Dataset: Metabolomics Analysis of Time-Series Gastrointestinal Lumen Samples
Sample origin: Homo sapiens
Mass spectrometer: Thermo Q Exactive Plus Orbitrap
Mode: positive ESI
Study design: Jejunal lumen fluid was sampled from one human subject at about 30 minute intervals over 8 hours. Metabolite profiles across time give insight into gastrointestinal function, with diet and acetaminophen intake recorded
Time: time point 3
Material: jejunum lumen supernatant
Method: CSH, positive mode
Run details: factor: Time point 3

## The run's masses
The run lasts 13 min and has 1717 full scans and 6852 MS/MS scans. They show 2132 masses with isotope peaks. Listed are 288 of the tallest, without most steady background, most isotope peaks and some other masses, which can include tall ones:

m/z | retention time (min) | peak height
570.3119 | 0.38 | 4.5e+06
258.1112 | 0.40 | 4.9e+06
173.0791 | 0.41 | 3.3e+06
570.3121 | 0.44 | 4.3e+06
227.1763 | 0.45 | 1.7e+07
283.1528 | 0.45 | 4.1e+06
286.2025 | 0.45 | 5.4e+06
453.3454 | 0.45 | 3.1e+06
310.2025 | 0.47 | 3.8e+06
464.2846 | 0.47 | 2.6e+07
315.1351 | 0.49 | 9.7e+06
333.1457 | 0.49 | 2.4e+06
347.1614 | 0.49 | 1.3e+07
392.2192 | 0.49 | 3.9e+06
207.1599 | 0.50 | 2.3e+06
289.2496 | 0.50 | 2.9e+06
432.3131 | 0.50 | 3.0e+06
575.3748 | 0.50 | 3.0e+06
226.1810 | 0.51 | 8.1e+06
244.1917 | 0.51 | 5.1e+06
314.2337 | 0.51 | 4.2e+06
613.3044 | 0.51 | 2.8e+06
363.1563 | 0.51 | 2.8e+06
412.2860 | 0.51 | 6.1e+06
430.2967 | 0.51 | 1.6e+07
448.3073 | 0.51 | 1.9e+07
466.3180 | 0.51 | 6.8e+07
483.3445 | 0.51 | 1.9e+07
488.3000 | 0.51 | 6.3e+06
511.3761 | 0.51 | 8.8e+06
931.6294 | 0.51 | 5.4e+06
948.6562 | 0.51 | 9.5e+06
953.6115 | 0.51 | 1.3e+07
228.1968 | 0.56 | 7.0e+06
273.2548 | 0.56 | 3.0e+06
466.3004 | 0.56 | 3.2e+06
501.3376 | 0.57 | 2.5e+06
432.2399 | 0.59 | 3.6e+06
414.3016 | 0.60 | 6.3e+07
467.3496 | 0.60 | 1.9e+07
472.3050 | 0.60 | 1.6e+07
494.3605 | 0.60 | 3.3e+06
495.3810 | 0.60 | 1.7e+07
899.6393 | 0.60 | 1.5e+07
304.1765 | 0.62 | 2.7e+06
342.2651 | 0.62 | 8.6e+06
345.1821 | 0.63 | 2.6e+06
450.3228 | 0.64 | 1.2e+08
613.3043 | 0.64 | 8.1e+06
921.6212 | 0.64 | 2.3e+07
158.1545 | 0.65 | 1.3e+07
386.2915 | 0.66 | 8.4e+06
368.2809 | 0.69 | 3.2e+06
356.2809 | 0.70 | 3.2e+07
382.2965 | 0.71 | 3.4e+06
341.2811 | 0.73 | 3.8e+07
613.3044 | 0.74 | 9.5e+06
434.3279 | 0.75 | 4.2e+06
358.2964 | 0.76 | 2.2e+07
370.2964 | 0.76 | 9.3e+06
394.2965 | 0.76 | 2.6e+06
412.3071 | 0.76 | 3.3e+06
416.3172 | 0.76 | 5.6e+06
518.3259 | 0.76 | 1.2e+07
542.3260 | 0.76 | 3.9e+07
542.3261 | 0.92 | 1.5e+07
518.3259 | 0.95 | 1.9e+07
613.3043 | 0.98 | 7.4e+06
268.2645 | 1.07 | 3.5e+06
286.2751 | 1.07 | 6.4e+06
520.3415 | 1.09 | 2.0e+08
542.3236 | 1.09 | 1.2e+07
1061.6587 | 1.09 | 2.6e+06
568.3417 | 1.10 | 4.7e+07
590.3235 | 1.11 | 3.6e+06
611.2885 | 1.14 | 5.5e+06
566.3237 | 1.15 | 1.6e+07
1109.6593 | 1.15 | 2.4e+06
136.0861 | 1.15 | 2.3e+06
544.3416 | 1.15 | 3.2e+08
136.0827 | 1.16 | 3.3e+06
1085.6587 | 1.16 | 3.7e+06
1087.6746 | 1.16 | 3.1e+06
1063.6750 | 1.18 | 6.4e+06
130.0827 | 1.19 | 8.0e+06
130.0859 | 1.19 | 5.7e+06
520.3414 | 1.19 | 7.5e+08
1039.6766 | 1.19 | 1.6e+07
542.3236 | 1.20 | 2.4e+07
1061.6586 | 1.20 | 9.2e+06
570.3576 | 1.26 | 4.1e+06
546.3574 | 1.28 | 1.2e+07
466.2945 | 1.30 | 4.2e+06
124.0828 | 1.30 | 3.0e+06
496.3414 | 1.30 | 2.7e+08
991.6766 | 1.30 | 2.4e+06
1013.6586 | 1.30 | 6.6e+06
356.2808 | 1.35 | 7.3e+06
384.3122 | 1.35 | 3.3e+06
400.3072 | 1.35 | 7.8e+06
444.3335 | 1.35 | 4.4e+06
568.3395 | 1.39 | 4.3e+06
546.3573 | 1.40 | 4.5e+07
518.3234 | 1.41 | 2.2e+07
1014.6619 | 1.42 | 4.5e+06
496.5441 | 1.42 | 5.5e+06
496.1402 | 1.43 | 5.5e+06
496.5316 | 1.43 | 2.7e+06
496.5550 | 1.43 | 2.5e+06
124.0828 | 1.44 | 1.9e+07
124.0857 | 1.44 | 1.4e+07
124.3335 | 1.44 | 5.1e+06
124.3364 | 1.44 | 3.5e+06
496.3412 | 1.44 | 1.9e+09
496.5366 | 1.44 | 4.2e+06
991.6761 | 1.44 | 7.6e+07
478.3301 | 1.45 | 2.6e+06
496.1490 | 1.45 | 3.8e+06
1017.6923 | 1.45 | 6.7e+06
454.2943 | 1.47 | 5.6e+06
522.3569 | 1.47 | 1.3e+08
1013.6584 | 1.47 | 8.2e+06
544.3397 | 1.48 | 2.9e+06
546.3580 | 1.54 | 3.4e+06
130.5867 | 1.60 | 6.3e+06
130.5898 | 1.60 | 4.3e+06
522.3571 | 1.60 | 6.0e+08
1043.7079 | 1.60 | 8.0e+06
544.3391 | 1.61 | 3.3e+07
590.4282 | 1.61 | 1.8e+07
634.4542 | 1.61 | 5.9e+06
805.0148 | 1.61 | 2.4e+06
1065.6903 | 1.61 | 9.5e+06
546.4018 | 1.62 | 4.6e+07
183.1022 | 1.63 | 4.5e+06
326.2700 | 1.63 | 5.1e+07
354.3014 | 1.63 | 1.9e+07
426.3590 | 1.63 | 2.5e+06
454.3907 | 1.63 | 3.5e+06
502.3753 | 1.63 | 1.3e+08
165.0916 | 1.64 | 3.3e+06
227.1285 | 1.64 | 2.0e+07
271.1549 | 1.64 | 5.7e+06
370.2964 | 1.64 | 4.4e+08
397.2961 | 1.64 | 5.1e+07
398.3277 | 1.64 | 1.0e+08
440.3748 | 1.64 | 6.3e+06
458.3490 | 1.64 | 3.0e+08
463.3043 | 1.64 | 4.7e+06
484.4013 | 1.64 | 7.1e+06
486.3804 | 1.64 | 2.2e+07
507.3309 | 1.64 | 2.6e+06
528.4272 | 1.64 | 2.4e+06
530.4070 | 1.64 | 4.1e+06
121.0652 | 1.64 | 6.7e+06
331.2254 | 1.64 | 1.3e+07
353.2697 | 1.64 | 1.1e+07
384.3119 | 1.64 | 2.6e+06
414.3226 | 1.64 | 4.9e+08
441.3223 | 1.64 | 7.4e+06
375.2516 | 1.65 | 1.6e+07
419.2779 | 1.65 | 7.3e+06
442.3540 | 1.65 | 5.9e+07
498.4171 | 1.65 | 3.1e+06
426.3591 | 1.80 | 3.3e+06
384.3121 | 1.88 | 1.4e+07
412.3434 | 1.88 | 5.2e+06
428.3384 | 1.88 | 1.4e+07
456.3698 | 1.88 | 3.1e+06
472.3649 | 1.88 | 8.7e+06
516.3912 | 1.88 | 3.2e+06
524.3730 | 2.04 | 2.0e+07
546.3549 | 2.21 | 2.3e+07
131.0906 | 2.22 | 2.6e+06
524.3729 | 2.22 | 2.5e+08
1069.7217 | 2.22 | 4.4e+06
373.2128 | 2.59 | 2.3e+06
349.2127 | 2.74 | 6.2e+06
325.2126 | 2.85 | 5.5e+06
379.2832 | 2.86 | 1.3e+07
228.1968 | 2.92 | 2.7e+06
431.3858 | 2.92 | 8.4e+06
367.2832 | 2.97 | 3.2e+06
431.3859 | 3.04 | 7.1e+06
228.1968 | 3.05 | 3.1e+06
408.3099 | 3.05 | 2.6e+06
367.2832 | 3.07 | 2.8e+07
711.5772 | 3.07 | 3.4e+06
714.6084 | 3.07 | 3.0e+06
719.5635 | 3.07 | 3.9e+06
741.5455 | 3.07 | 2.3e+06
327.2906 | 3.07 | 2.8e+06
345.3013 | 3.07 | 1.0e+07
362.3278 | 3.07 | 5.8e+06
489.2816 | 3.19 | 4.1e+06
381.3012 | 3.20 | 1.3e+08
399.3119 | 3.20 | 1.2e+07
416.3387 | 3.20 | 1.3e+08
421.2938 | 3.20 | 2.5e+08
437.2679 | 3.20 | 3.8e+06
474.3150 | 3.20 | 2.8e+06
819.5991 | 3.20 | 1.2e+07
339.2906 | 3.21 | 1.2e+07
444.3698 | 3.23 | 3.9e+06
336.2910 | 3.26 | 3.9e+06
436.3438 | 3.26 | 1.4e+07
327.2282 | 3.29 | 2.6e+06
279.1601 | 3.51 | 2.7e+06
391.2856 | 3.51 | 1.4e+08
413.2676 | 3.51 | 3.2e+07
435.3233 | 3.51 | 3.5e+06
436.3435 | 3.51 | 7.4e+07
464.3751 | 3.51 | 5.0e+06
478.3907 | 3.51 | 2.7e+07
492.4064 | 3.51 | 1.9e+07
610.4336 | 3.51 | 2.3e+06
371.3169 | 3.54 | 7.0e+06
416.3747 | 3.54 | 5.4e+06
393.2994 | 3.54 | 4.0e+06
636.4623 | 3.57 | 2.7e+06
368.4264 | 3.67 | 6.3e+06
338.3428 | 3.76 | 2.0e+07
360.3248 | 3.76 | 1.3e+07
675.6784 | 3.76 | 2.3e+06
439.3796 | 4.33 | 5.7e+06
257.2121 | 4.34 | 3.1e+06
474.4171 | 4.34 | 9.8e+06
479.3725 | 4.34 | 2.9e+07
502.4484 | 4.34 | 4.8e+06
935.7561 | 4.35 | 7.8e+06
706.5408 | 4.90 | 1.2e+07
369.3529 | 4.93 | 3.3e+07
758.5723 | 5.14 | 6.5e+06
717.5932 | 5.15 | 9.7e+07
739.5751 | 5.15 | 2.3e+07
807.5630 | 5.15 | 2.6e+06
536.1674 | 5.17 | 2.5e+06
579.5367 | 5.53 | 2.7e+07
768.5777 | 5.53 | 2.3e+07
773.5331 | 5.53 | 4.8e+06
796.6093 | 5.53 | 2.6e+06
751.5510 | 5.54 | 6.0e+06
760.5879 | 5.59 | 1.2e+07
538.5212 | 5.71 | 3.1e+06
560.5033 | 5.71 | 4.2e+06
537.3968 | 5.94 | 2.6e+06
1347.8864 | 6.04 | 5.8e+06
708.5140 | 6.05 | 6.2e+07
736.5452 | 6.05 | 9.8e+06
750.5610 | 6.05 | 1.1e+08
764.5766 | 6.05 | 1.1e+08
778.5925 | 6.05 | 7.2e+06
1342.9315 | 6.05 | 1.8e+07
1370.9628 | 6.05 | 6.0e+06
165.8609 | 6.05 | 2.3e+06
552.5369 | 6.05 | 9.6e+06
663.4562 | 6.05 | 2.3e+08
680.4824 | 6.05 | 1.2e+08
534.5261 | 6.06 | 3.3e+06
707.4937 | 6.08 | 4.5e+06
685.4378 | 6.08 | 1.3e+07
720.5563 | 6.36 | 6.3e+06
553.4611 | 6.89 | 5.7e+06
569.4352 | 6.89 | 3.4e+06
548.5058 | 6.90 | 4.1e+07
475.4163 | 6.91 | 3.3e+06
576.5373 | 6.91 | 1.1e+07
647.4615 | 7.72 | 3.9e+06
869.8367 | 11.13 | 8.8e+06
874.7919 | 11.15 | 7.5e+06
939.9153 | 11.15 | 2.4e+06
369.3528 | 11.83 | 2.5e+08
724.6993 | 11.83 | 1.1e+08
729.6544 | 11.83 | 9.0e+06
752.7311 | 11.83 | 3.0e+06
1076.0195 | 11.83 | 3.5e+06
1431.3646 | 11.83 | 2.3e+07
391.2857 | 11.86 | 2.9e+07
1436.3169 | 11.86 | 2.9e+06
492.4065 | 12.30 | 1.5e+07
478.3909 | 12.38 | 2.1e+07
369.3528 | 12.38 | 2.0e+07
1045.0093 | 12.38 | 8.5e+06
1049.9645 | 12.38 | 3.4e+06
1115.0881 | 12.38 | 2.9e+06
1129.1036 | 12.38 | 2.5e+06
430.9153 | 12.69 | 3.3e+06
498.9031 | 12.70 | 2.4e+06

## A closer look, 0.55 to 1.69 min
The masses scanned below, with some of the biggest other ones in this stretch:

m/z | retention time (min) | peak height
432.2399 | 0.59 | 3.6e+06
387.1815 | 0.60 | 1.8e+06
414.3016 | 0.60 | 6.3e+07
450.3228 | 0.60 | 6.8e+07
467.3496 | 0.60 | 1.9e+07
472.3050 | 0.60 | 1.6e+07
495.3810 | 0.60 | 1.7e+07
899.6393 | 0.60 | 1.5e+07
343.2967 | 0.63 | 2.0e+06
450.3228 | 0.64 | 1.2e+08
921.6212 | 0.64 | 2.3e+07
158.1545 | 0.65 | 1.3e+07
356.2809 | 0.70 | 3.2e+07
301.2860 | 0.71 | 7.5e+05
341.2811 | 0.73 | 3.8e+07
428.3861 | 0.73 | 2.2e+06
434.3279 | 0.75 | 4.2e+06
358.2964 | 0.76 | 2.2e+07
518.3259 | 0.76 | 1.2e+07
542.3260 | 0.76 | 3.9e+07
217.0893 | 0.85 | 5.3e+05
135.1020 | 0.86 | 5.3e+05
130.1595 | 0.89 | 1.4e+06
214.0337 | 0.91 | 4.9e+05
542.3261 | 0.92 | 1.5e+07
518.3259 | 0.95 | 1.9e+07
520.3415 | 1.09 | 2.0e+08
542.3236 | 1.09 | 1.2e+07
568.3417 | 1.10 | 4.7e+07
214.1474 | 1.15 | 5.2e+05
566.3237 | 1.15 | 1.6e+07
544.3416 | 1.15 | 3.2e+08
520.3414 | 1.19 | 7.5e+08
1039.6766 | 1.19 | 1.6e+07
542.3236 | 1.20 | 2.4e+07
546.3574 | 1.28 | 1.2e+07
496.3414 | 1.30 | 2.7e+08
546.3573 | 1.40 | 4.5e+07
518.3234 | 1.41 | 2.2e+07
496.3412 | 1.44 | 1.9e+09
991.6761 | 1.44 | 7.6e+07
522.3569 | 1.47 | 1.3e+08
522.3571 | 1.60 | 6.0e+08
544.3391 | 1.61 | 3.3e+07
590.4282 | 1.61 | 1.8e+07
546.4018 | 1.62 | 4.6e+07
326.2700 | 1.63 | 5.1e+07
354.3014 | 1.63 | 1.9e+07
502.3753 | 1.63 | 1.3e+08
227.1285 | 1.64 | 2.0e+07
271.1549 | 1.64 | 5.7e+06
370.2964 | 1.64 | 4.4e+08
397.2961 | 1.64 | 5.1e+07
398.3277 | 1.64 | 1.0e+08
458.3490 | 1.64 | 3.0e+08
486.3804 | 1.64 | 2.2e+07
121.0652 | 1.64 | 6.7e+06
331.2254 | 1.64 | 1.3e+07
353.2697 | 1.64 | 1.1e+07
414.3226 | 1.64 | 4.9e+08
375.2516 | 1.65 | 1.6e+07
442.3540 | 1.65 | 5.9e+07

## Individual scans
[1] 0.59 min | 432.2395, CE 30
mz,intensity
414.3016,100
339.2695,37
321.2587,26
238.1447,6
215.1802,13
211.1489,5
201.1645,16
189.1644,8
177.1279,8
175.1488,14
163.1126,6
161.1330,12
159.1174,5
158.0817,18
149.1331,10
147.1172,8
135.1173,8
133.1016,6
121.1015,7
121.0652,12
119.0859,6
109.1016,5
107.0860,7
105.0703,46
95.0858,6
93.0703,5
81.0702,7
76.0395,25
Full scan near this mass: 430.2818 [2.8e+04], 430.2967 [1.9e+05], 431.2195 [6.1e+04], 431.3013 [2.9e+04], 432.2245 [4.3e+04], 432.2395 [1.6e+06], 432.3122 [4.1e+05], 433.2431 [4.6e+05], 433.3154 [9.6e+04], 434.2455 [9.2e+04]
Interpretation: Ion formula C24H34NO6+; adduct and structure open. This scan alone may not settle the call. Much of the strong signal is not assigned to this ion.

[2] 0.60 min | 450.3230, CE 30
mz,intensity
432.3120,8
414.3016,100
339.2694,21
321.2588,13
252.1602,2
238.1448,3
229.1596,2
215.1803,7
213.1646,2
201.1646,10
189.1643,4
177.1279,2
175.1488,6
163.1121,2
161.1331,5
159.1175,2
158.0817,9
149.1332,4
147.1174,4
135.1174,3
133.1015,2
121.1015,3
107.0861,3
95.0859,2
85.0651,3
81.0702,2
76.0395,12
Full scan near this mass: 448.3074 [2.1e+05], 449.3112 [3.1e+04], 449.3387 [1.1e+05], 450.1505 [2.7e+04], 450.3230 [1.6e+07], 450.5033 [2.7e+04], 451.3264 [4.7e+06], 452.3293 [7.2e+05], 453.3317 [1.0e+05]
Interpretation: Glycoursodeoxycholic acid, C26H43NO5, [M+H]+, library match (level 2). SMILES CC(CCC(=O)NCC(=O)O)C1CCC2C3C(O)CC4CC(O)CCC4(C)C3CCC12C Ambiguous: glycodeoxycholic acid (CC(CCC(=O)NCC(=O)O)C1CCC2C3CCC4CC(O)CCC4(C)C3CC(O)C12C) fits too.
Peak formulas, by exact mass:
432.3120 C26H42NO4+ (H2O lost)
414.3016 C26H40NO3+ (2 H2O lost)
339.2694 C24H35O+
321.2588 C24H33+
252.1602 C14H22NO3+ (C12H22O2 lost)
238.1448 C13H20NO3+
229.1596 C16H21O+
215.1803 C16H23+
213.1646 C16H21+
201.1646 C15H21+
189.1643 C14H21+
177.1279 C12H17O+
175.1488 C13H19+
163.1121 C11H15O+
161.1331 C12H17+
159.1175 C12H15+
158.0817 C7H12NO3+
149.1332 C11H17+
147.1174 C11H15+
135.1174 C10H15+
133.1015 C10H13+
121.1015 C9H13+
107.0861 C8H11+
95.0859 C7H11+
85.0651 C5H9O+
81.0702 C6H9+
76.0395 C2H6NO2+

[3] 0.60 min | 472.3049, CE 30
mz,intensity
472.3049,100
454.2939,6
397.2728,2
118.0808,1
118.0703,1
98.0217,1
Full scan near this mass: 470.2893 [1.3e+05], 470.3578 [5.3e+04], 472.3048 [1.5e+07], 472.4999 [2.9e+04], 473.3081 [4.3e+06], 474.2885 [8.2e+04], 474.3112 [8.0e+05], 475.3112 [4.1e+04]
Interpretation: Elutes with scan 2, and together they fit one molecule, C26H43NO5, as [M+H]+ there and [M+Na]+ here. From this scan alone: Tentatively glycodeoxycholic acid, CC(CCC(=O)NCC(=O)O)C1CCC2C3CCC4CC(O)CCC4(C)C3CC(O)C12C (C26H43NO5, [M+Na]+).
Possible structures for C26H43NO5 [M+Na]+ (probability):
glycodeoxycholic acid, CC(CCC(=O)NCC(=O)O)C1CCC2C3CCC4CC(O)CCC4(C)C3CC(O)C12C 0.55
Glycoursodeoxycholic acid, CC(CCC(=O)NCC(=O)O)C1CCC2C3C(O)CC4CC(O)CCC4(C)C3CCC12C 0.07
Glycohyodeoxycholic acid, CC(CCC(=O)NCC(=O)O)C1CCC2C3CC(O)C4CC(O)CCC4(C)C3CCC12C 0.04
other 0.34
Peak formulas, by exact mass:
472.3049 C26H43NNaO5+ (precursor)
454.2939 C26H41NNaO4+ (H2O lost)
397.2728 C24H38NaO3+ (C2H5NO2 lost)
98.0217 C2H5NNaO2+

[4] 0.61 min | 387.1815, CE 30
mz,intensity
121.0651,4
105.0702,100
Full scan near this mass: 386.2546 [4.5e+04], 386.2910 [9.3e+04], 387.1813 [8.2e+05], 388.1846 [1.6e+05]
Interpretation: Tentatively Cc1ccc(C2OC3COC(c4ccc(C)cc4)OC3C(C(O)CO)O2)cc1 (C22H26O6, [M+H]+).
Possible structures for C22H26O6 [M+H]+ (probability):
Cc1ccc(C2OC3COC(c4ccc(C)cc4)OC3C(C(O)CO)O2)cc1 0.66
Cc1ccccc1C1OC2COC(c3ccccc3C)OC2C(C(O)CO)O1 0.03
other 0.31
Peak formulas, by exact mass:
105.0702 C8H9+

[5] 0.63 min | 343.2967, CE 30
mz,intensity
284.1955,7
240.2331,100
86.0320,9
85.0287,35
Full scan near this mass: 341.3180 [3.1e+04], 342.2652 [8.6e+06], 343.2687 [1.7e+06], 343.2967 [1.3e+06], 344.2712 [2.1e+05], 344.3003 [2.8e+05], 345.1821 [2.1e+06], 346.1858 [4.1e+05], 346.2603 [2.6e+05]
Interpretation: Ion formula C19H39N2O3+; adduct and structure open. Class: Carboxylic acids and derivatives. This scan alone may not settle the call. The spectrum may be mixed.
Peak formulas, by exact mass:
240.2331 C15H30NO+ (C4H9NO2 lost)
85.0287 C4H5O2+

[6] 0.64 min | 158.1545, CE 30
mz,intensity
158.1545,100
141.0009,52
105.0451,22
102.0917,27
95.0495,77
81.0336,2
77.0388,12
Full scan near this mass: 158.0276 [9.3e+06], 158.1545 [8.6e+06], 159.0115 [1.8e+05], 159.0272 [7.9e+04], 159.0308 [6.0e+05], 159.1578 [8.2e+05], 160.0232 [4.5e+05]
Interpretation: Ion formula probably C9H20NO+. This scan alone may not settle the call. Much of the strong signal is not assigned to this ion. The spectrum may be mixed.

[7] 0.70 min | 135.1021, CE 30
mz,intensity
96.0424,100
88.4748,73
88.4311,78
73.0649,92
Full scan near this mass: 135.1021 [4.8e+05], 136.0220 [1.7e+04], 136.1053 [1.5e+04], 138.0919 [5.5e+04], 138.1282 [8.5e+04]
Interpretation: Ion formula C6H15O3+; adduct and structure open. This scan alone may not settle the call. Much of the strong signal is not assigned to this ion.

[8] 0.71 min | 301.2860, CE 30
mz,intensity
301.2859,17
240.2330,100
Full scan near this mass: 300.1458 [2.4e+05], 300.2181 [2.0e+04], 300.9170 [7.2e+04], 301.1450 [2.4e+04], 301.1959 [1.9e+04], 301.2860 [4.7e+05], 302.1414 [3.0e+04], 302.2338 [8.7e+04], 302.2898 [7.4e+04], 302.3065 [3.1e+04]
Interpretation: Ion formula probably C17H37N2O2+.
Possible structures for C17H36N2O2 [M+H]+ (probability):
lauramidopropyl dimethylamine oxide, CCCCCCCCCCCC(=O)NCCC[N+](C)(C)[O-] 0.18
other 0.82
Peak formulas, by exact mass:
301.2859 C17H37N2O2+ (precursor)
240.2330 C15H30NO+ (C2H7NO lost)

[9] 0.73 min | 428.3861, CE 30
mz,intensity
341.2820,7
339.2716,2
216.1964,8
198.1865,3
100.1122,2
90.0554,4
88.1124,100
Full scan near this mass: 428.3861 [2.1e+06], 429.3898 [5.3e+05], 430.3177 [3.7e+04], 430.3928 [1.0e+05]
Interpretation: Candidate ion formulas, none certain: C24H50N3O3+ 0.89. If right, neutral C24H49N3O3, [M+H]+. Under C24H50N3O3+: fragments: 216.1964 C12H26NO2+, 90.0554 C3H8NO2+, 88.1124 C5H14N+. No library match.

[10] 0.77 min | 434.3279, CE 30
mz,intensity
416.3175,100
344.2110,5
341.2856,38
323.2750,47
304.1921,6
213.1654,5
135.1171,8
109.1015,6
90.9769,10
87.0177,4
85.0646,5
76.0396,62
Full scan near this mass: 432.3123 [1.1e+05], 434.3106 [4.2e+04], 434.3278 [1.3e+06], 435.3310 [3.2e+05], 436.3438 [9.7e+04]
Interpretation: Ion formula C26H44NO4+; adduct and structure open.
Peak formulas, by exact mass:
416.3175 C26H42NO3+ (H2O lost)
341.2856 C24H37O+ (C2H7NO3 lost)
323.2750 C24H35+
304.1921 C18H26NO3+ (C8H18O lost)
213.1654 C16H21+
135.1171 C10H15+
109.1015 C8H13+
85.0646 C5H9O+
76.0396 C2H6NO2+

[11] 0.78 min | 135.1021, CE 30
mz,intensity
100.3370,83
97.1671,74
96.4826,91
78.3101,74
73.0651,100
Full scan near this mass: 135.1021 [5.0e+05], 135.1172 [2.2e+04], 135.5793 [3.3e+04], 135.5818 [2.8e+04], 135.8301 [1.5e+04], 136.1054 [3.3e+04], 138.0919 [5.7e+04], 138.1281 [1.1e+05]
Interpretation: Ion formula C6H15O3+; adduct and structure open. This scan alone may not settle the call. Much of the strong signal is not assigned to this ion.

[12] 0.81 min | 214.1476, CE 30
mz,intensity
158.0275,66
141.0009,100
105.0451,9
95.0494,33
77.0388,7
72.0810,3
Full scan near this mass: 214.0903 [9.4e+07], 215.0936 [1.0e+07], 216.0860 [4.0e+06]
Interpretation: No formula scored well. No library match. The spectrum may be mixed.

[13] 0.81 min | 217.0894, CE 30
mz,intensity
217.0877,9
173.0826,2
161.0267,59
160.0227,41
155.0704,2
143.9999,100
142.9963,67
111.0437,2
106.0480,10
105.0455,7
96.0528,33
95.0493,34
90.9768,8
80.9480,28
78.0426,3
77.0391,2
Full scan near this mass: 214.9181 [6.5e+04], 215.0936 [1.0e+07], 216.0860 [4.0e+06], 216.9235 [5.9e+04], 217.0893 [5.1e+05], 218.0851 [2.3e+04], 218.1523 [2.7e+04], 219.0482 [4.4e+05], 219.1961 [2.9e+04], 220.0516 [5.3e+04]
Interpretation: Neutral losses: C4H8 to 161.0267. Small ions: 95.0493 C6H7O+. No formula scored well. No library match.

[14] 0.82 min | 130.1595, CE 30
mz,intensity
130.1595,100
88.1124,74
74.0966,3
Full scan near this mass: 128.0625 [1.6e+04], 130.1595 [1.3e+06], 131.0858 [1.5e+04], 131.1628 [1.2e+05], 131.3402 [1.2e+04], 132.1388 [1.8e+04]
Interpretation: Ion formula C8H20N+; adduct and structure open. Class: Organonitrogen compounds.
Peak formulas, by exact mass:
130.1595 C8H20N+ (precursor)
88.1124 C5H14N+ (C3H6 lost)

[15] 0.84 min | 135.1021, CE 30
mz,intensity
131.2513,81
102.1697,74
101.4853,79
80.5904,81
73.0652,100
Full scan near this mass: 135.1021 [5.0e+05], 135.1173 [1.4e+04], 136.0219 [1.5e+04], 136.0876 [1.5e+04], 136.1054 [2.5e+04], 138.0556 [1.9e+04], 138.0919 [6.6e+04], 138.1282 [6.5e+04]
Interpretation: Ion formula C6H15O3+; adduct and structure open. This scan alone may not settle the call. Much of the strong signal is not assigned to this ion.

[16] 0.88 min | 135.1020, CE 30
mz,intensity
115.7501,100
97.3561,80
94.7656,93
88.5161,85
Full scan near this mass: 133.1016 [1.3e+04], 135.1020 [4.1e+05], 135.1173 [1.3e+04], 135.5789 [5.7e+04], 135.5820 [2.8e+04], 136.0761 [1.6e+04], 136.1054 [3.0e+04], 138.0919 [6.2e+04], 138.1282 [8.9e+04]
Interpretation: Ion formula C6H15O3+; adduct and structure open. This scan alone may not settle the call. Much of the strong signal is not assigned to this ion.

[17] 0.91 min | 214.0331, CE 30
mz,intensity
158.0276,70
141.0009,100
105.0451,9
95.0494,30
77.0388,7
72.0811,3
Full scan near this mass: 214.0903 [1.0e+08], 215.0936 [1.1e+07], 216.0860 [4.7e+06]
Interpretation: No formula scored well. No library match. The spectrum may be mixed.

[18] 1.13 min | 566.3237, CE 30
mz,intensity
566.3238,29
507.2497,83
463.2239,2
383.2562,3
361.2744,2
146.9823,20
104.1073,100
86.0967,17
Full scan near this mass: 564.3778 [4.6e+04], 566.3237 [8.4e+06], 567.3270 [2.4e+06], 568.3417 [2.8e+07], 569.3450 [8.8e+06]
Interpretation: Ion formula C28H50NNaO7P+; adduct and structure open.
Peak formulas, by exact mass:
566.3238 C28H50NNaO7P+ (precursor)
507.2497 C25H41NaO7P+ (C3H9N lost)
146.9823 C2H5NaO4P+
104.1073 C5H14NO+
86.0967 C5H12N+

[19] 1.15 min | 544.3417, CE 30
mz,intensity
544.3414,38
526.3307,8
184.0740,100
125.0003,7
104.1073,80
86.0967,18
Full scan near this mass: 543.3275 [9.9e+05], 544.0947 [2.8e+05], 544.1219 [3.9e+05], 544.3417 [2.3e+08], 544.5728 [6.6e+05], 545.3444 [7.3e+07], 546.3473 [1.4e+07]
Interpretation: Elutes with scan 18, and together they fit one molecule, C28H50NO7P, as [M+Na]+ there and [M+H]+ here. Fragments are those of a lysophosphatidylcholine. Mass fits LPC 20:4, C28H50NO7P, as [M+H]+.
Peak formulas, by exact mass:
544.3414 C28H51NO7P+ (precursor)
526.3307 C28H49NO6P+ (H2O lost)
184.0740 C5H15NO4P+
125.0003 C2H6O4P+
104.1073 C5H14NO+
86.0967 C5H12N+

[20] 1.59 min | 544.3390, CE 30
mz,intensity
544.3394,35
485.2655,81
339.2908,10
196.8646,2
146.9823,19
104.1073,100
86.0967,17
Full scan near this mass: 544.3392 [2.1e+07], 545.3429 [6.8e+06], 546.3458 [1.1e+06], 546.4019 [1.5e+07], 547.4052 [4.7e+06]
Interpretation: LPC 18:1, C26H52NO7P, [M+Na]+ (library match). Double-bond position and branching are not determined.
Peak formulas, by exact mass:
544.3394 C26H52NNaO7P+ (precursor)
339.2908 C21H39O3+
146.9823 C2H5NaO4P+
104.1073 C5H14NO+
86.0967 C5H12N+

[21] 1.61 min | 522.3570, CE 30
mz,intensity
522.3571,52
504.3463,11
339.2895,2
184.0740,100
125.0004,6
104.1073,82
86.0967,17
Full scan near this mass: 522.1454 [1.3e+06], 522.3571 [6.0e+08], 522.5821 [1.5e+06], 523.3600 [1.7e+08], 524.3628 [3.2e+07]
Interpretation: Elutes with scan 20, and together they fit one molecule, C26H52NO7P, as [M+Na]+ there and [M+H]+ here. lysophosphatidylcholine; LPC 18:1; C26H52NO7P; [M+H]+.
Peak formulas, by exact mass:
522.3571 C26H53NO7P+ (precursor)
504.3463 C26H51NO6P+ (H2O lost)
184.0740 C5H15NO4P+
125.0004 C2H6O4P+
104.1073 C5H14NO+
86.0967 C5H12N+

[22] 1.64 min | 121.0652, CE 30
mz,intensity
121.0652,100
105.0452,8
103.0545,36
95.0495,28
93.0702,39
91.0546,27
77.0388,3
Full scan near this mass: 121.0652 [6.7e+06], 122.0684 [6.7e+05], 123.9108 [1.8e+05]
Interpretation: Ion formula C8H9O+; adduct and structure open. May be an in-source fragment.
Peak formulas, by exact mass:
121.0652 C8H9O+ (precursor)
103.0545 C8H7+ (H2O lost)
95.0495 C6H7O+ (C2H2 lost)
93.0702 C7H9+ (CO lost)
91.0546 C7H7+ (CH2O lost)
77.0388 C6H5+ (C2H4O lost)

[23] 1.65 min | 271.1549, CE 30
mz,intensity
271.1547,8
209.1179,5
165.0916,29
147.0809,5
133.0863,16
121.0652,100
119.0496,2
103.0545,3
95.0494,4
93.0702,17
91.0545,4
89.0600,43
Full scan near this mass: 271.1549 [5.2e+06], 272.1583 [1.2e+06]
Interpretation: Ion formula C14H23O5+; adduct and structure open. Class: Phenol ethers.
Peak formulas, by exact mass:
271.1547 C14H23O5+ (precursor)
209.1179 C12H17O3+ (C2H6O2 lost)
165.0916 C10H13O2+ (C4H10O3 lost)
147.0809 C10H11O+
133.0863 C6H13O3+ (C8H10O2 lost)
121.0652 C8H9O+ (C6H14O4 lost)
95.0494 C6H7O+ (C8H16O4 lost)
93.0702 C7H9+ (C7H14O5 lost)
89.0600 C4H9O2+ (C10H14O3 lost)

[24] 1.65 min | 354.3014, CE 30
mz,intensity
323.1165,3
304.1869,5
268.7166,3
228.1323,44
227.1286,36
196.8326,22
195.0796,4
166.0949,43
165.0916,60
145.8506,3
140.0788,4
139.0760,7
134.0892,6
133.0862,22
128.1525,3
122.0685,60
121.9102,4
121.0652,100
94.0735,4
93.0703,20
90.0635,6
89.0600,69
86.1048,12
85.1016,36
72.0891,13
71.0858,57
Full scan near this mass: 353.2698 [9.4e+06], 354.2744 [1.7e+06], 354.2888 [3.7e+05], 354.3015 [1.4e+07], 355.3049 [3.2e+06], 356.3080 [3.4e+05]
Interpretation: Ion C21H40NO3+, likely [M+NH4]+ of C21H36O3; structure open.
Peak formulas, by exact mass:
165.0916 C10H13O2+
139.0760 C8H11O2+
121.0652 C8H9O+
93.0703 C7H9+
85.1016 C6H13+
71.0858 C5H11+

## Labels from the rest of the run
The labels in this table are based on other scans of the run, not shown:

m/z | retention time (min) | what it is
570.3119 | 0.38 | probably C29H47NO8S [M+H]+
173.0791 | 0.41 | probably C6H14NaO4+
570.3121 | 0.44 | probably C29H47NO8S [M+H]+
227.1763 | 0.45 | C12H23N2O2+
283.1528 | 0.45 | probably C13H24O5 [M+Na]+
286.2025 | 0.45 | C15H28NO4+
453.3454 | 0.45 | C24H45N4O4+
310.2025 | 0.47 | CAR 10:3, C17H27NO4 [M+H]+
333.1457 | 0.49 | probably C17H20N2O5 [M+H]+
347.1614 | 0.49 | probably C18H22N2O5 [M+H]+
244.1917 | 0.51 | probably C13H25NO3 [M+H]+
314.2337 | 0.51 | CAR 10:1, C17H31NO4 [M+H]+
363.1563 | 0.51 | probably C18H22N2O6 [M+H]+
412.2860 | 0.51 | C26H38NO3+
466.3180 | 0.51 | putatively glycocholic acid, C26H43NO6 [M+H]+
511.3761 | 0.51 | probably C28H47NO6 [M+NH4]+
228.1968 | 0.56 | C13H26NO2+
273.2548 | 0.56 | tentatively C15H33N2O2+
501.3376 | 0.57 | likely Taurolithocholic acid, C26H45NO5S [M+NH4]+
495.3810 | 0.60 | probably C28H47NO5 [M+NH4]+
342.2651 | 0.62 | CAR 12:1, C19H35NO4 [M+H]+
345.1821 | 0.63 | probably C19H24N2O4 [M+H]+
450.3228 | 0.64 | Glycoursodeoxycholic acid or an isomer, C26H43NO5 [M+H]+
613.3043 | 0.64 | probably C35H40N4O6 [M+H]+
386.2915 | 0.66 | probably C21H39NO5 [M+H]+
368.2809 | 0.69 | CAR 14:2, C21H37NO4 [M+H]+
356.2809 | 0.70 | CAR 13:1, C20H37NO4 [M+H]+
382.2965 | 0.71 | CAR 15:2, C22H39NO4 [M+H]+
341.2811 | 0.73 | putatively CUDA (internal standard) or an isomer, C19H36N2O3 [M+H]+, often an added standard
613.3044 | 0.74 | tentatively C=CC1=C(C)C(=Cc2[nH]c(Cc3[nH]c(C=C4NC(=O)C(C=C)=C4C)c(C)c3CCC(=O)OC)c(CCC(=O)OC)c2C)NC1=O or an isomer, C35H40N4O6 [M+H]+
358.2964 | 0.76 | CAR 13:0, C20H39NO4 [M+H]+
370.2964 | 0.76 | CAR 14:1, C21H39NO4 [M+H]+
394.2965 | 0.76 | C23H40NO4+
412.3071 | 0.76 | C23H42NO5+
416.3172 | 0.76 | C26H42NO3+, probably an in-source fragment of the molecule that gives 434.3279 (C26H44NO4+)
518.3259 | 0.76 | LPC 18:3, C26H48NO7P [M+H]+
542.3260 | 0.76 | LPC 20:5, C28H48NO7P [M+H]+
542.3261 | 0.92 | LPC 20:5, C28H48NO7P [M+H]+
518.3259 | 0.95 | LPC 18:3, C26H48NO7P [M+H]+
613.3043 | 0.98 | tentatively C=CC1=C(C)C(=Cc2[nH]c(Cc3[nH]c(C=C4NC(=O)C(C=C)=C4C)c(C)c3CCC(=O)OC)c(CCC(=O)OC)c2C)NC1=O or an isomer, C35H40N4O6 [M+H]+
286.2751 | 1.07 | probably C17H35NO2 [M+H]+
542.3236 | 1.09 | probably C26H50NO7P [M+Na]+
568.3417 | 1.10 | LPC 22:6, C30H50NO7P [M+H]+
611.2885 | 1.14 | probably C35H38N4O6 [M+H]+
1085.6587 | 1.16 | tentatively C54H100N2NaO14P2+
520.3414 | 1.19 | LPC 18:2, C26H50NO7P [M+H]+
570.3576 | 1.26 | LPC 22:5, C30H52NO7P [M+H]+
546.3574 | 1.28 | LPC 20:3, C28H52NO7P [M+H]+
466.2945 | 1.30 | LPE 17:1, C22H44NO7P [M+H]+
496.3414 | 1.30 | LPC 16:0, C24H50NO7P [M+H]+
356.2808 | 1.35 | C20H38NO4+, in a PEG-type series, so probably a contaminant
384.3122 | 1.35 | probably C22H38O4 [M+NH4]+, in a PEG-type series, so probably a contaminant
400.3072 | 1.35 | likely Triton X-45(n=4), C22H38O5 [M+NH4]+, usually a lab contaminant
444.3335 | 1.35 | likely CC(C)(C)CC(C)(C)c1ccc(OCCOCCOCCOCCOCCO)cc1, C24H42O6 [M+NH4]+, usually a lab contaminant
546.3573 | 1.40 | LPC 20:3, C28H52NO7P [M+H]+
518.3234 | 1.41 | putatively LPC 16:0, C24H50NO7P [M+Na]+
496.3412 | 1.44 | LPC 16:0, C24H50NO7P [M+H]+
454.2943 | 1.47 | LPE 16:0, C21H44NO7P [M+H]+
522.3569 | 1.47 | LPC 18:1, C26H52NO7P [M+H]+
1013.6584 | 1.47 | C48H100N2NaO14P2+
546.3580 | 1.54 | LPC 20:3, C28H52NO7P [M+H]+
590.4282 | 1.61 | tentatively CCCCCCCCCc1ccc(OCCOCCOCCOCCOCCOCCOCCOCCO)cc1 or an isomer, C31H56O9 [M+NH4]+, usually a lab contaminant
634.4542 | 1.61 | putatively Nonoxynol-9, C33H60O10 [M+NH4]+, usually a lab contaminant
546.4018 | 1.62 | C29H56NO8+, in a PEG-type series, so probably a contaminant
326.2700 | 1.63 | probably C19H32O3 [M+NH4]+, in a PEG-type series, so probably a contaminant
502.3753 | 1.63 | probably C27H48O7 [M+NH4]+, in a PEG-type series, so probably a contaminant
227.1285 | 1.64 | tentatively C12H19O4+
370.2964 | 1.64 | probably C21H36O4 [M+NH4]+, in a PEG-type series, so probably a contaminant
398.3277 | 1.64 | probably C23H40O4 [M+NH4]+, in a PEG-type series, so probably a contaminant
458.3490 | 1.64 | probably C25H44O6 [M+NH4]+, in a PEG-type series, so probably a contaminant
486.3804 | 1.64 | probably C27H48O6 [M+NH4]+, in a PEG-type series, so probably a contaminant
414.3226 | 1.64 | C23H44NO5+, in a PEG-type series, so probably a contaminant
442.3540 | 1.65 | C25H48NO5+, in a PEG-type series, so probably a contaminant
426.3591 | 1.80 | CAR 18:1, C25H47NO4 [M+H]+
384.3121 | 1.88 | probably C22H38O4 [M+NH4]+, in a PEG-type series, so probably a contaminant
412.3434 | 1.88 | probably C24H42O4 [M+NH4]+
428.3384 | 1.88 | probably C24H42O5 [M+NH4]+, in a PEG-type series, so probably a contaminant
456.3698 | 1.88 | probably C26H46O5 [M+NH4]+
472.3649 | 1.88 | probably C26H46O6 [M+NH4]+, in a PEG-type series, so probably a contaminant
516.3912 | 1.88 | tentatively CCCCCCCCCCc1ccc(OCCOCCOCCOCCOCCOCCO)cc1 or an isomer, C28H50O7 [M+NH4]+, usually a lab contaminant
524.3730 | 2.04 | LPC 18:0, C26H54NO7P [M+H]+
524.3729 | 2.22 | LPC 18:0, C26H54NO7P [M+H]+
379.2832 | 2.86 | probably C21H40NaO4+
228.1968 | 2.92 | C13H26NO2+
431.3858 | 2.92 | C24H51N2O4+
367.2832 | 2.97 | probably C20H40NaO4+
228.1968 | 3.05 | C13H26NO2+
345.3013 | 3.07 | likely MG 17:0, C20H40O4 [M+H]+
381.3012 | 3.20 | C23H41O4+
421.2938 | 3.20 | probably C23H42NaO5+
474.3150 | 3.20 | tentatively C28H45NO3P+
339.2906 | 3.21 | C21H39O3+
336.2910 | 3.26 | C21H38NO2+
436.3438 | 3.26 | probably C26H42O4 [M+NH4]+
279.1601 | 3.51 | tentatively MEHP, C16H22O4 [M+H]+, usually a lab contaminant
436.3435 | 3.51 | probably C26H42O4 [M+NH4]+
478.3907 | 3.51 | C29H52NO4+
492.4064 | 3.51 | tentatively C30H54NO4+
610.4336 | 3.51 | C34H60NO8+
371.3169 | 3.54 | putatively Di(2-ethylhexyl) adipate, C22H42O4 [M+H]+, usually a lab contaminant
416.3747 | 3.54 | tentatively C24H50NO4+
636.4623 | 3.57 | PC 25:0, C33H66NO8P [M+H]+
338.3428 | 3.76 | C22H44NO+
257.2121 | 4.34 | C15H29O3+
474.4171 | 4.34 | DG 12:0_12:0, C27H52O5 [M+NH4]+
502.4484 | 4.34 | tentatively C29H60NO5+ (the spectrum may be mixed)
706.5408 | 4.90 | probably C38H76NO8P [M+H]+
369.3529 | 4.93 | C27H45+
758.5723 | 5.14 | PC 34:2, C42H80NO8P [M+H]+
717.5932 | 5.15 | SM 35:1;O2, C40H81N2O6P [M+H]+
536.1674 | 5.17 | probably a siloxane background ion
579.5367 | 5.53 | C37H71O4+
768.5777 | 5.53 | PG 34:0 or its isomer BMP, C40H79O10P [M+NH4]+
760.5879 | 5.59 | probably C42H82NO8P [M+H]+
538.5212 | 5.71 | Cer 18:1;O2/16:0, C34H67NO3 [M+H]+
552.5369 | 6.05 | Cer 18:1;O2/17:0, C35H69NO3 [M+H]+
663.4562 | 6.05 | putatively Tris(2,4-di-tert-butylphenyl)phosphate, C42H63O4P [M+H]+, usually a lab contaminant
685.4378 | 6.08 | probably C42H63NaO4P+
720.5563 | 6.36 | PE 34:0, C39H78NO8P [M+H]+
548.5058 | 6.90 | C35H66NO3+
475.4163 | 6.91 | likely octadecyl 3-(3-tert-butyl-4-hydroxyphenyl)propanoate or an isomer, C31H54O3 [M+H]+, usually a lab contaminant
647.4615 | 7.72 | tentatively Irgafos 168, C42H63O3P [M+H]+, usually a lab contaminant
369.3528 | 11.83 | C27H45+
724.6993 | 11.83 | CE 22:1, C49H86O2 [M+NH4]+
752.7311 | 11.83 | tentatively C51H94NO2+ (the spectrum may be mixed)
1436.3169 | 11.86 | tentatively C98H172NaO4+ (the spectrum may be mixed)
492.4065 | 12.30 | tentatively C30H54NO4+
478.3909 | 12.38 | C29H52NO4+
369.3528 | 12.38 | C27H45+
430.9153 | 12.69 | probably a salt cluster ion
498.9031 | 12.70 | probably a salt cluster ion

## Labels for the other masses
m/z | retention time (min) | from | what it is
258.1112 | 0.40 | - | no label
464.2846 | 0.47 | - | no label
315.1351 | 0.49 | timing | probably [M+H-H2O]+ of the molecule that gives 333.1457 (C17H20N2O5)
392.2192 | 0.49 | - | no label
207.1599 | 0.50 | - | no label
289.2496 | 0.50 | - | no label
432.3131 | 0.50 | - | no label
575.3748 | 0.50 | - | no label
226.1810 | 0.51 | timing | probably [M+H-H2O]+ of the molecule that gives 244.1917 (C13H25NO3)
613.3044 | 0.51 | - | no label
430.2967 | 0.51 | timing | probably [M+H-2H2O]+ of the molecule that gives 466.3180 (putatively glycocholic acid)
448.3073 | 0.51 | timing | probably [M+H-H2O]+ of the molecule that gives 466.3180 (putatively glycocholic acid)
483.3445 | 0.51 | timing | probably [M+NH4]+ of the molecule that gives 466.3180 (putatively glycocholic acid)
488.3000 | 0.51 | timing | probably [M+Na]+ of the molecule that gives 466.3180 (putatively glycocholic acid)
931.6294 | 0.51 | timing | probably [2M+H]+ of the molecule that gives 466.3180 (putatively glycocholic acid)
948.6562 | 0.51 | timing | probably [2M+NH4]+ of the molecule that gives 466.3180 (putatively glycocholic acid)
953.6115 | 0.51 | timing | probably [2M+Na]+ of the molecule that gives 466.3180 (putatively glycocholic acid)
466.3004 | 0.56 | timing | probably [M+H-H2O]+ of the molecule that gives 501.3376 (likely Taurolithocholic acid)
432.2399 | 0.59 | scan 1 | probably C24H34NO6+ (the spectrum may be mixed)
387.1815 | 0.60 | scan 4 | tentatively Cc1ccc(C2OC3COC(c4ccc(C)cc4)OC3C(C(O)CO)O2)cc1, C22H26O6 [M+H]+
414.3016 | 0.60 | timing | probably [M+H-2H2O]+ of the molecule that gives 450.3228 (putatively Glycoursodeoxycholic acid or an isomer)
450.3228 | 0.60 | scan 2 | putatively Glycoursodeoxycholic acid or an isomer, C26H43NO5 [M+H]+
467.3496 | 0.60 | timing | probably [M+NH4]+ of the molecule that gives 450.3228 (putatively Glycoursodeoxycholic acid or an isomer)
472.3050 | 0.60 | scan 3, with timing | tentatively glycodeoxycholic acid, C26H43NO5 [M+Na]+, though it may just be [M+Na]+ of the molecule that gives 450.3228 (putatively Glycoursodeoxycholic acid or an isomer)
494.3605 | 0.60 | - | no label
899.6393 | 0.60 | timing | probably [2M+H]+ of the molecule that gives 450.3228 (putatively Glycoursodeoxycholic acid or an isomer)
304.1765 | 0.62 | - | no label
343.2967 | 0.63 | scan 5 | probably C19H39N2O3+ (the spectrum may be mixed)
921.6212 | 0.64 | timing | probably [2M+Na]+ of the molecule that gives 450.3228 (Glycoursodeoxycholic acid or an isomer)
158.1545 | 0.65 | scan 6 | tentatively C9H20NO+ (the spectrum may be mixed)
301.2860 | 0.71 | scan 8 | tentatively C17H37N2O2+
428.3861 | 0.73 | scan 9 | no label
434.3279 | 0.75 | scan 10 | C26H44NO4+
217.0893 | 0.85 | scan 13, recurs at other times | no label (perhaps background, or a peak's tail)
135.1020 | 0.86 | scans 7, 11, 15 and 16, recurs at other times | probably C6H15O3+ (the spectrum may be mixed) (perhaps background, or a peak's tail)
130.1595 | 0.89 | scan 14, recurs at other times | C8H20N+ (perhaps background, or a peak's tail)
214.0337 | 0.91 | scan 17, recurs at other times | no label (perhaps background, or a peak's tail)
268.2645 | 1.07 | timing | probably [M+H-H2O]+ of the molecule that gives 286.2751 (C17H35NO2)
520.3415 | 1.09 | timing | probably [M+H]+ of the molecule that gives 542.3236 (C26H50NO7P)
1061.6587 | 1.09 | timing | probably [2M+Na]+ of the molecule that gives 542.3236 (C26H50NO7P)
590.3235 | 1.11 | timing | probably [M+Na]+ of the molecule that gives 568.3417 (LPC 22:6)
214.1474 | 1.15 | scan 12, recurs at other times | no label (perhaps background, or a peak's tail)
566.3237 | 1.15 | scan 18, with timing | probably [M+Na]+ of the molecule that gives 544.3416 (LPC 20:4)
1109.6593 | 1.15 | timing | probably [2M+Na]+ of the molecule that gives 544.3416 (LPC 20:4)
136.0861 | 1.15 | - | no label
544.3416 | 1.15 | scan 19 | LPC 20:4, C28H50NO7P [M+H]+
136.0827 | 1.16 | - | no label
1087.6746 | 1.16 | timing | probably [2M+H]+ of the molecule that gives 544.3416 (LPC 20:4)
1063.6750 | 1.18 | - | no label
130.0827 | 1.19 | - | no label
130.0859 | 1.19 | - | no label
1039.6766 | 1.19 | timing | probably [2M+H]+ of the molecule that gives 520.3414 (LPC 18:2)
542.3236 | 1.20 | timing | probably [M+Na]+ of the molecule that gives 520.3414 (LPC 18:2)
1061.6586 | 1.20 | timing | probably [2M+Na]+ of the molecule that gives 520.3414 (LPC 18:2)
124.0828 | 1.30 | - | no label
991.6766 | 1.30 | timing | probably [2M+H]+ of the molecule that gives 496.3414 (LPC 16:0)
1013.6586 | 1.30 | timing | probably [2M+Na]+ of the molecule that gives 496.3414 (LPC 16:0)
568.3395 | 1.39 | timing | probably [M+Na]+ of the molecule that gives 546.3573 (LPC 20:3)
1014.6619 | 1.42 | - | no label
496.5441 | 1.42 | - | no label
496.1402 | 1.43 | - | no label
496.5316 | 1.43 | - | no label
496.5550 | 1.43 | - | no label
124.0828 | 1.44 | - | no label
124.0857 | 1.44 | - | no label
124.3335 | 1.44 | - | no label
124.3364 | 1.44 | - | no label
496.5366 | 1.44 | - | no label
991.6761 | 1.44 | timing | probably [2M+H]+ of the molecule that gives 496.3412 (LPC 16:0)
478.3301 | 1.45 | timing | probably [M+H-H2O]+ of the molecule that gives 496.3412 (LPC 16:0)
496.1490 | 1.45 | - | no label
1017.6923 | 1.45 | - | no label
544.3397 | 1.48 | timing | probably [M+Na]+ of the molecule that gives 522.3569 (LPC 18:1)
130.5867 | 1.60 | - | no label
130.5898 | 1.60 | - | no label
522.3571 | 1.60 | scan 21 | LPC 18:1, C26H52NO7P [M+H]+
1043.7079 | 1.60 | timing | probably [2M+H]+ of the molecule that gives 522.3571 (LPC 18:1)
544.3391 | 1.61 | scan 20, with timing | probably [M+Na]+ of the molecule that gives 522.3571 (LPC 18:1)
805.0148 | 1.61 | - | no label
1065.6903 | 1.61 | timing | probably [2M+Na]+ of the molecule that gives 522.3571 (LPC 18:1)
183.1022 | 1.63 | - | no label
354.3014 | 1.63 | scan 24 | probably C21H36O3 [M+NH4]+, in a PEG-type series, so probably a contaminant
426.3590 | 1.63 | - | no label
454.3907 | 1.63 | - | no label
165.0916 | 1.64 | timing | probably an in-source fragment of the molecule that gives 354.3014 (C21H36O3), in a PEG-type series, so probably a contaminant
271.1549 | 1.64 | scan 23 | C14H23O5+
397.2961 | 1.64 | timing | probably [M+H]+ of the molecule that gives 414.3226 (C23H40O5), in a PEG-type series, so probably a contaminant
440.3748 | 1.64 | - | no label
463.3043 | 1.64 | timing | probably [M+Na]+ of the molecule that gives 458.3490 (C25H44O6), in a PEG-type series, so probably a contaminant
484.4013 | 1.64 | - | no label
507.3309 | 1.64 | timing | probably [M+Na]+ of the molecule that gives 502.3753 (C27H48O7), in a PEG-type series, so probably a contaminant
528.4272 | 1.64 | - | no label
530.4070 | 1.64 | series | probably a PEG-type polymer or detergent, in a series 44.026 Da apart in neutral mass
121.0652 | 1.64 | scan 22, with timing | C8H9O+, probably an in-source fragment of the molecule that gives 354.3014 (C21H36O3), in a PEG-type series, so probably a contaminant
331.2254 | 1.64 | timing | probably [M+Na]+ of the molecule that gives 326.2700 (C19H32O3), in a PEG-type series, so probably a contaminant
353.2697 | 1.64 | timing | probably [M+H]+ of the molecule that gives 370.2964 (C21H36O4), in a PEG-type series, so probably a contaminant
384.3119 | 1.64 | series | probably a PEG-type polymer or detergent, in a series 44.026 Da apart in neutral mass
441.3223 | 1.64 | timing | probably [M+H]+ of the molecule that gives 458.3490 (C25H44O6), in a PEG-type series, so probably a contaminant
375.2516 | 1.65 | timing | probably [M+Na]+ of the molecule that gives 370.2964 (C21H36O4), in a PEG-type series, so probably a contaminant
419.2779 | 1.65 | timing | probably [M+Na]+ of the molecule that gives 414.3226 (C23H40O5), in a PEG-type series, so probably a contaminant
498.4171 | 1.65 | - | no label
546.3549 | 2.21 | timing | probably [M+Na]+ of the molecule that gives 524.3729 (LPC 18:0)
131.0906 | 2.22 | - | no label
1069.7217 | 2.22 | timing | probably [2M+Na]+ of the molecule that gives 524.3729 (LPC 18:0)
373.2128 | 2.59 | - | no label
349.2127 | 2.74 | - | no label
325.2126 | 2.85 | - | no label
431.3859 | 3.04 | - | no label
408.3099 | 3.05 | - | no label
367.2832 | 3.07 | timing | probably [M+Na]+ of the molecule that gives 345.3013 (likely MG 17:0)
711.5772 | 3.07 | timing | probably [2M+Na]+ of the molecule that gives 345.3013 (likely MG 17:0)
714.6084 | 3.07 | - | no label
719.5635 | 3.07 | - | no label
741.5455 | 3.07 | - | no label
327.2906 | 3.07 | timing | probably [M+H-H2O]+ of the molecule that gives 345.3013 (likely MG 17:0)
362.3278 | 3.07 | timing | probably [M+NH4]+ of the molecule that gives 345.3013 (likely MG 17:0)
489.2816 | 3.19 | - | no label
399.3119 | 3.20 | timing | probably [M+H]+ of the molecule that gives 421.2938 (C23H42O5)
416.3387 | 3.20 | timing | probably [M+NH4]+ of the molecule that gives 421.2938 (C23H42O5)
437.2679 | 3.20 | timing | probably [M+K]+ of the molecule that gives 421.2938 (C23H42O5)
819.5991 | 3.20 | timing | probably [2M+Na]+ of the molecule that gives 421.2938 (C23H42O5)
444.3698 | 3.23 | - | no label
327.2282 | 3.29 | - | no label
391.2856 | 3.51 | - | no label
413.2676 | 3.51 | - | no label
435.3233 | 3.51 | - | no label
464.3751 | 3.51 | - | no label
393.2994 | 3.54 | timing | probably [M+Na]+ of the molecule that gives 371.3169 (putatively Di(2-ethylhexyl) adipate), usually a lab contaminant
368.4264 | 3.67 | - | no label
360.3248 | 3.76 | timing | probably [M+Na]+ of the molecule that gives 338.3428 (C22H43NO)
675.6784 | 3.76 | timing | probably [2M+H]+ of the molecule that gives 338.3428 (C22H43NO)
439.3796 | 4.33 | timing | probably [M+H-H2O]+ of the molecule that gives 474.4171 (DG 12:0_12:0)
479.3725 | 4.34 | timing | probably [M+Na]+ of the molecule that gives 474.4171 (DG 12:0_12:0)
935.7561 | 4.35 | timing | probably [2M+Na]+ of the molecule that gives 474.4171 (DG 12:0_12:0)
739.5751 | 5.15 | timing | probably [M+Na]+ of the molecule that gives 717.5932 (SM 35:1;O2)
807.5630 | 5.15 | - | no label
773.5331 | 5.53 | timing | probably [M+Na]+ of the molecule that gives 768.5777 (PG 34:0 or its isomer BMP)
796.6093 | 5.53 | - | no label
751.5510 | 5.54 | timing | probably [M+H]+ of the molecule that gives 768.5777 (PG 34:0 or its isomer BMP)
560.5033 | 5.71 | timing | probably [M+Na]+ of the molecule that gives 538.5212 (Cer 18:1;O2/16:0)
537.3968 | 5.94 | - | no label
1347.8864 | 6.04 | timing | probably [2M+Na]+ of the molecule that gives 663.4562 (putatively Tris(2,4-di-tert-butylphenyl)phosphate), usually a lab contaminant
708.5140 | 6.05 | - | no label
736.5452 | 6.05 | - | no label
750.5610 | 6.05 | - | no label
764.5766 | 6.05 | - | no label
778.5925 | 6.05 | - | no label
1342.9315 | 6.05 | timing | probably [2M+NH4]+ of the molecule that gives 663.4562 (putatively Tris(2,4-di-tert-butylphenyl)phosphate), usually a lab contaminant
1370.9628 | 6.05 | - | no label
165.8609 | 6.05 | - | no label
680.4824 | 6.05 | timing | probably [M+NH4]+ of the molecule that gives 663.4562 (putatively Tris(2,4-di-tert-butylphenyl)phosphate), usually a lab contaminant
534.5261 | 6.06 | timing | probably [M+H-H2O]+ of the molecule that gives 552.5369 (Cer 18:1;O2/17:0)
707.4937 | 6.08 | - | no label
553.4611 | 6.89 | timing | probably [M+Na]+ of the molecule that gives 548.5058 (C35H62O3)
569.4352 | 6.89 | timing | probably [M+K]+ of the molecule that gives 548.5058 (C35H62O3)
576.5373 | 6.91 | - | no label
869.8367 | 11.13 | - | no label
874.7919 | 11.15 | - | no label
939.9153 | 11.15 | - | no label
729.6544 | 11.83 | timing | probably [M+Na]+ of the molecule that gives 724.6993 (CE 22:1)
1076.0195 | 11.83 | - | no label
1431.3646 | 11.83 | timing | probably [2M+NH4]+ of the molecule that gives 724.6993 (CE 22:1)
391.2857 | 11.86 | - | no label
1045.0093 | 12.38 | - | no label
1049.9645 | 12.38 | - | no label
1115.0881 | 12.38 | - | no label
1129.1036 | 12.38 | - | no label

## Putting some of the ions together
- At 0.49 min, 2 masses probably come from one molecule, C17H20N2O5: 333.1457 [M+H]+ and 315.1351 [M+H-H2O]+.
- At 0.51 min, 2 masses probably come from one molecule, C13H25NO3: 244.1917 [M+H]+ and 226.1810 [M+H-H2O]+.
- At 0.51 min, 8 masses probably come from one molecule, putatively glycocholic acid (C26H43NO6): 466.3180 [M+H]+, 488.3000 [M+Na]+, 483.3445 [M+NH4]+, 448.3073 [M+H-H2O]+, 430.2967 [M+H-2H2O]+, 931.6294 [2M+H]+, 953.6115 [2M+Na]+ and 948.6562 [2M+NH4]+.
- At 0.57 min, 2 masses probably come from one molecule, likely Taurolithocholic acid (C26H45NO5S): 501.3376 [M+NH4]+ and 466.3004 [M+H-H2O]+.
- At 0.60 min, 4 masses probably come from one molecule, putatively Glycoursodeoxycholic acid or an isomer (C26H43NO5): 450.3228 [M+H]+, 467.3496 [M+NH4]+, 414.3016 [M+H-2H2O]+ and 899.6393 [2M+H]+.
- At 0.64 min, 2 masses probably come from one molecule, Glycoursodeoxycholic acid or an isomer (C26H43NO5): 450.3228 [M+H]+ and 921.6212 [2M+Na]+.
- At 1.07 min, 2 masses probably come from one molecule, C17H35NO2: 286.2751 [M+H]+ and 268.2645 [M+H-H2O]+.
- At 1.09 min, 3 masses probably come from one molecule, C26H50NO7P: 542.3236 [M+Na]+, 520.3415 [M+H]+ and 1061.6587 [2M+Na]+.
- At 1.10 min, 2 masses probably come from one molecule, LPC 22:6 (C30H50NO7P): 568.3417 [M+H]+ and 590.3235 [M+Na]+.
- At 1.15 min, 4 masses probably come from one molecule, LPC 20:4 (C28H50NO7P): 544.3416 [M+H]+, 566.3237 [M+Na]+, 1087.6746 [2M+H]+ and 1109.6593 [2M+Na]+.
- At 1.19 min, 4 masses probably come from one molecule, LPC 18:2 (C26H50NO7P): 520.3414 [M+H]+, 542.3236 [M+Na]+, 1039.6766 [2M+H]+ and 1061.6586 [2M+Na]+.
- At 1.30 min, 3 masses probably come from one molecule, LPC 16:0 (C24H50NO7P): 496.3414 [M+H]+, 991.6766 [2M+H]+ and 1013.6586 [2M+Na]+.
- At 1.40 min, 2 masses probably come from one molecule, LPC 20:3 (C28H52NO7P): 546.3573 [M+H]+ and 568.3395 [M+Na]+.
- At 1.44 min, 3 masses probably come from one molecule, LPC 16:0 (C24H50NO7P): 496.3412 [M+H]+, 478.3301 [M+H-H2O]+ and 991.6761 [2M+H]+.
- At 1.47 min, 2 masses probably come from one molecule, LPC 18:1 (C26H52NO7P): 522.3569 [M+H]+ and 544.3397 [M+Na]+.
- At 1.60 min, 4 masses probably come from one molecule, LPC 18:1 (C26H52NO7P): 522.3571 [M+H]+, 544.3391 [M+Na]+, 1043.7079 [2M+H]+ and 1065.6903 [2M+Na]+.
- At 1.63 min, 3 masses probably come from one molecule, C21H36O3, in a PEG-type series, so probably a contaminant: 354.3014 [M+NH4]+, 121.0652 fragment and 165.0916 fragment.
- At 1.63 min, 2 masses probably come from one molecule, C27H48O7, in a PEG-type series, so probably a contaminant: 502.3753 [M+NH4]+ and 507.3309 [M+Na]+.
- At 1.63 min, 2 masses probably come from one molecule, C19H32O3, in a PEG-type series, so probably a contaminant: 326.2700 [M+NH4]+ and 331.2254 [M+Na]+.
- At 1.64 min, 3 masses probably come from one molecule, C21H36O4, in a PEG-type series, so probably a contaminant: 370.2964 [M+NH4]+, 353.2697 [M+H]+ and 375.2516 [M+Na]+.
- At 1.64 min, 3 masses probably come from one molecule, C25H44O6, in a PEG-type series, so probably a contaminant: 458.3490 [M+NH4]+, 441.3223 [M+H]+ and 463.3043 [M+Na]+.
- At 1.64 min, 3 masses probably come from one molecule, C23H40O5, in a PEG-type series, so probably a contaminant: 414.3226 [M+NH4]+, 397.2961 [M+H]+ and 419.2779 [M+Na]+.
- At 2.22 min, 3 masses probably come from one molecule, LPC 18:0 (C26H54NO7P): 524.3729 [M+H]+, 546.3549 [M+Na]+ and 1069.7217 [2M+Na]+.
- At 3.07 min, 5 masses probably come from one molecule, likely MG 17:0 (C20H40O4): 345.3013 [M+H]+, 367.2832 [M+Na]+, 362.3278 [M+NH4]+, 327.2906 [M+H-H2O]+ and 711.5772 [2M+Na]+.
- At 3.20 min, 5 masses probably come from one molecule, C23H42O5: 421.2938 [M+Na]+, 399.3119 [M+H]+, 416.3387 [M+NH4]+, 437.2679 [M+K]+ and 819.5991 [2M+Na]+.
- At 3.54 min, 2 masses probably come from one molecule, putatively Di(2-ethylhexyl) adipate (C22H42O4), usually a lab contaminant: 371.3169 [M+H]+ and 393.2994 [M+Na]+.
- At 3.76 min, 3 masses probably come from one molecule, C22H43NO: 338.3428 [M+H]+, 360.3248 [M+Na]+ and 675.6784 [2M+H]+.
- At 4.34 min, 4 masses probably come from one molecule, DG 12:0_12:0 (C27H52O5): 474.4171 [M+NH4]+, 479.3725 [M+Na]+, 439.3796 [M+H-H2O]+ and 935.7561 [2M+Na]+.
- At 5.15 min, 2 masses probably come from one molecule, SM 35:1;O2 (C40H81N2O6P): 717.5932 [M+H]+ and 739.5751 [M+Na]+.
- At 5.53 min, 3 masses probably come from one molecule, PG 34:0 or its isomer BMP (C40H79O10P): 768.5777 [M+NH4]+, 751.5510 [M+H]+ and 773.5331 [M+Na]+.
- At 5.71 min, 2 masses probably come from one molecule, Cer 18:1;O2/16:0 (C34H67NO3): 538.5212 [M+H]+ and 560.5033 [M+Na]+.
- At 6.05 min, 4 masses probably come from one molecule, putatively Tris(2,4-di-tert-butylphenyl)phosphate (C42H63O4P), usually a lab contaminant: 663.4562 [M+H]+, 680.4824 [M+NH4]+, 1347.8864 [2M+Na]+ and 1342.9315 [2M+NH4]+.
- At 6.05 min, 2 masses probably come from one molecule, Cer 18:1;O2/17:0 (C35H69NO3): 552.5369 [M+H]+ and 534.5261 [M+H-H2O]+.
- At 6.90 min, 3 masses probably come from one molecule, C35H62O3: 548.5058 [M+NH4]+, 553.4611 [M+Na]+ and 569.4352 [M+K]+.
- At 11.83 min, 3 masses probably come from one molecule, CE 22:1 (C49H86O2): 724.6993 [M+NH4]+, 729.6544 [M+Na]+ and 1431.3646 [2M+NH4]+.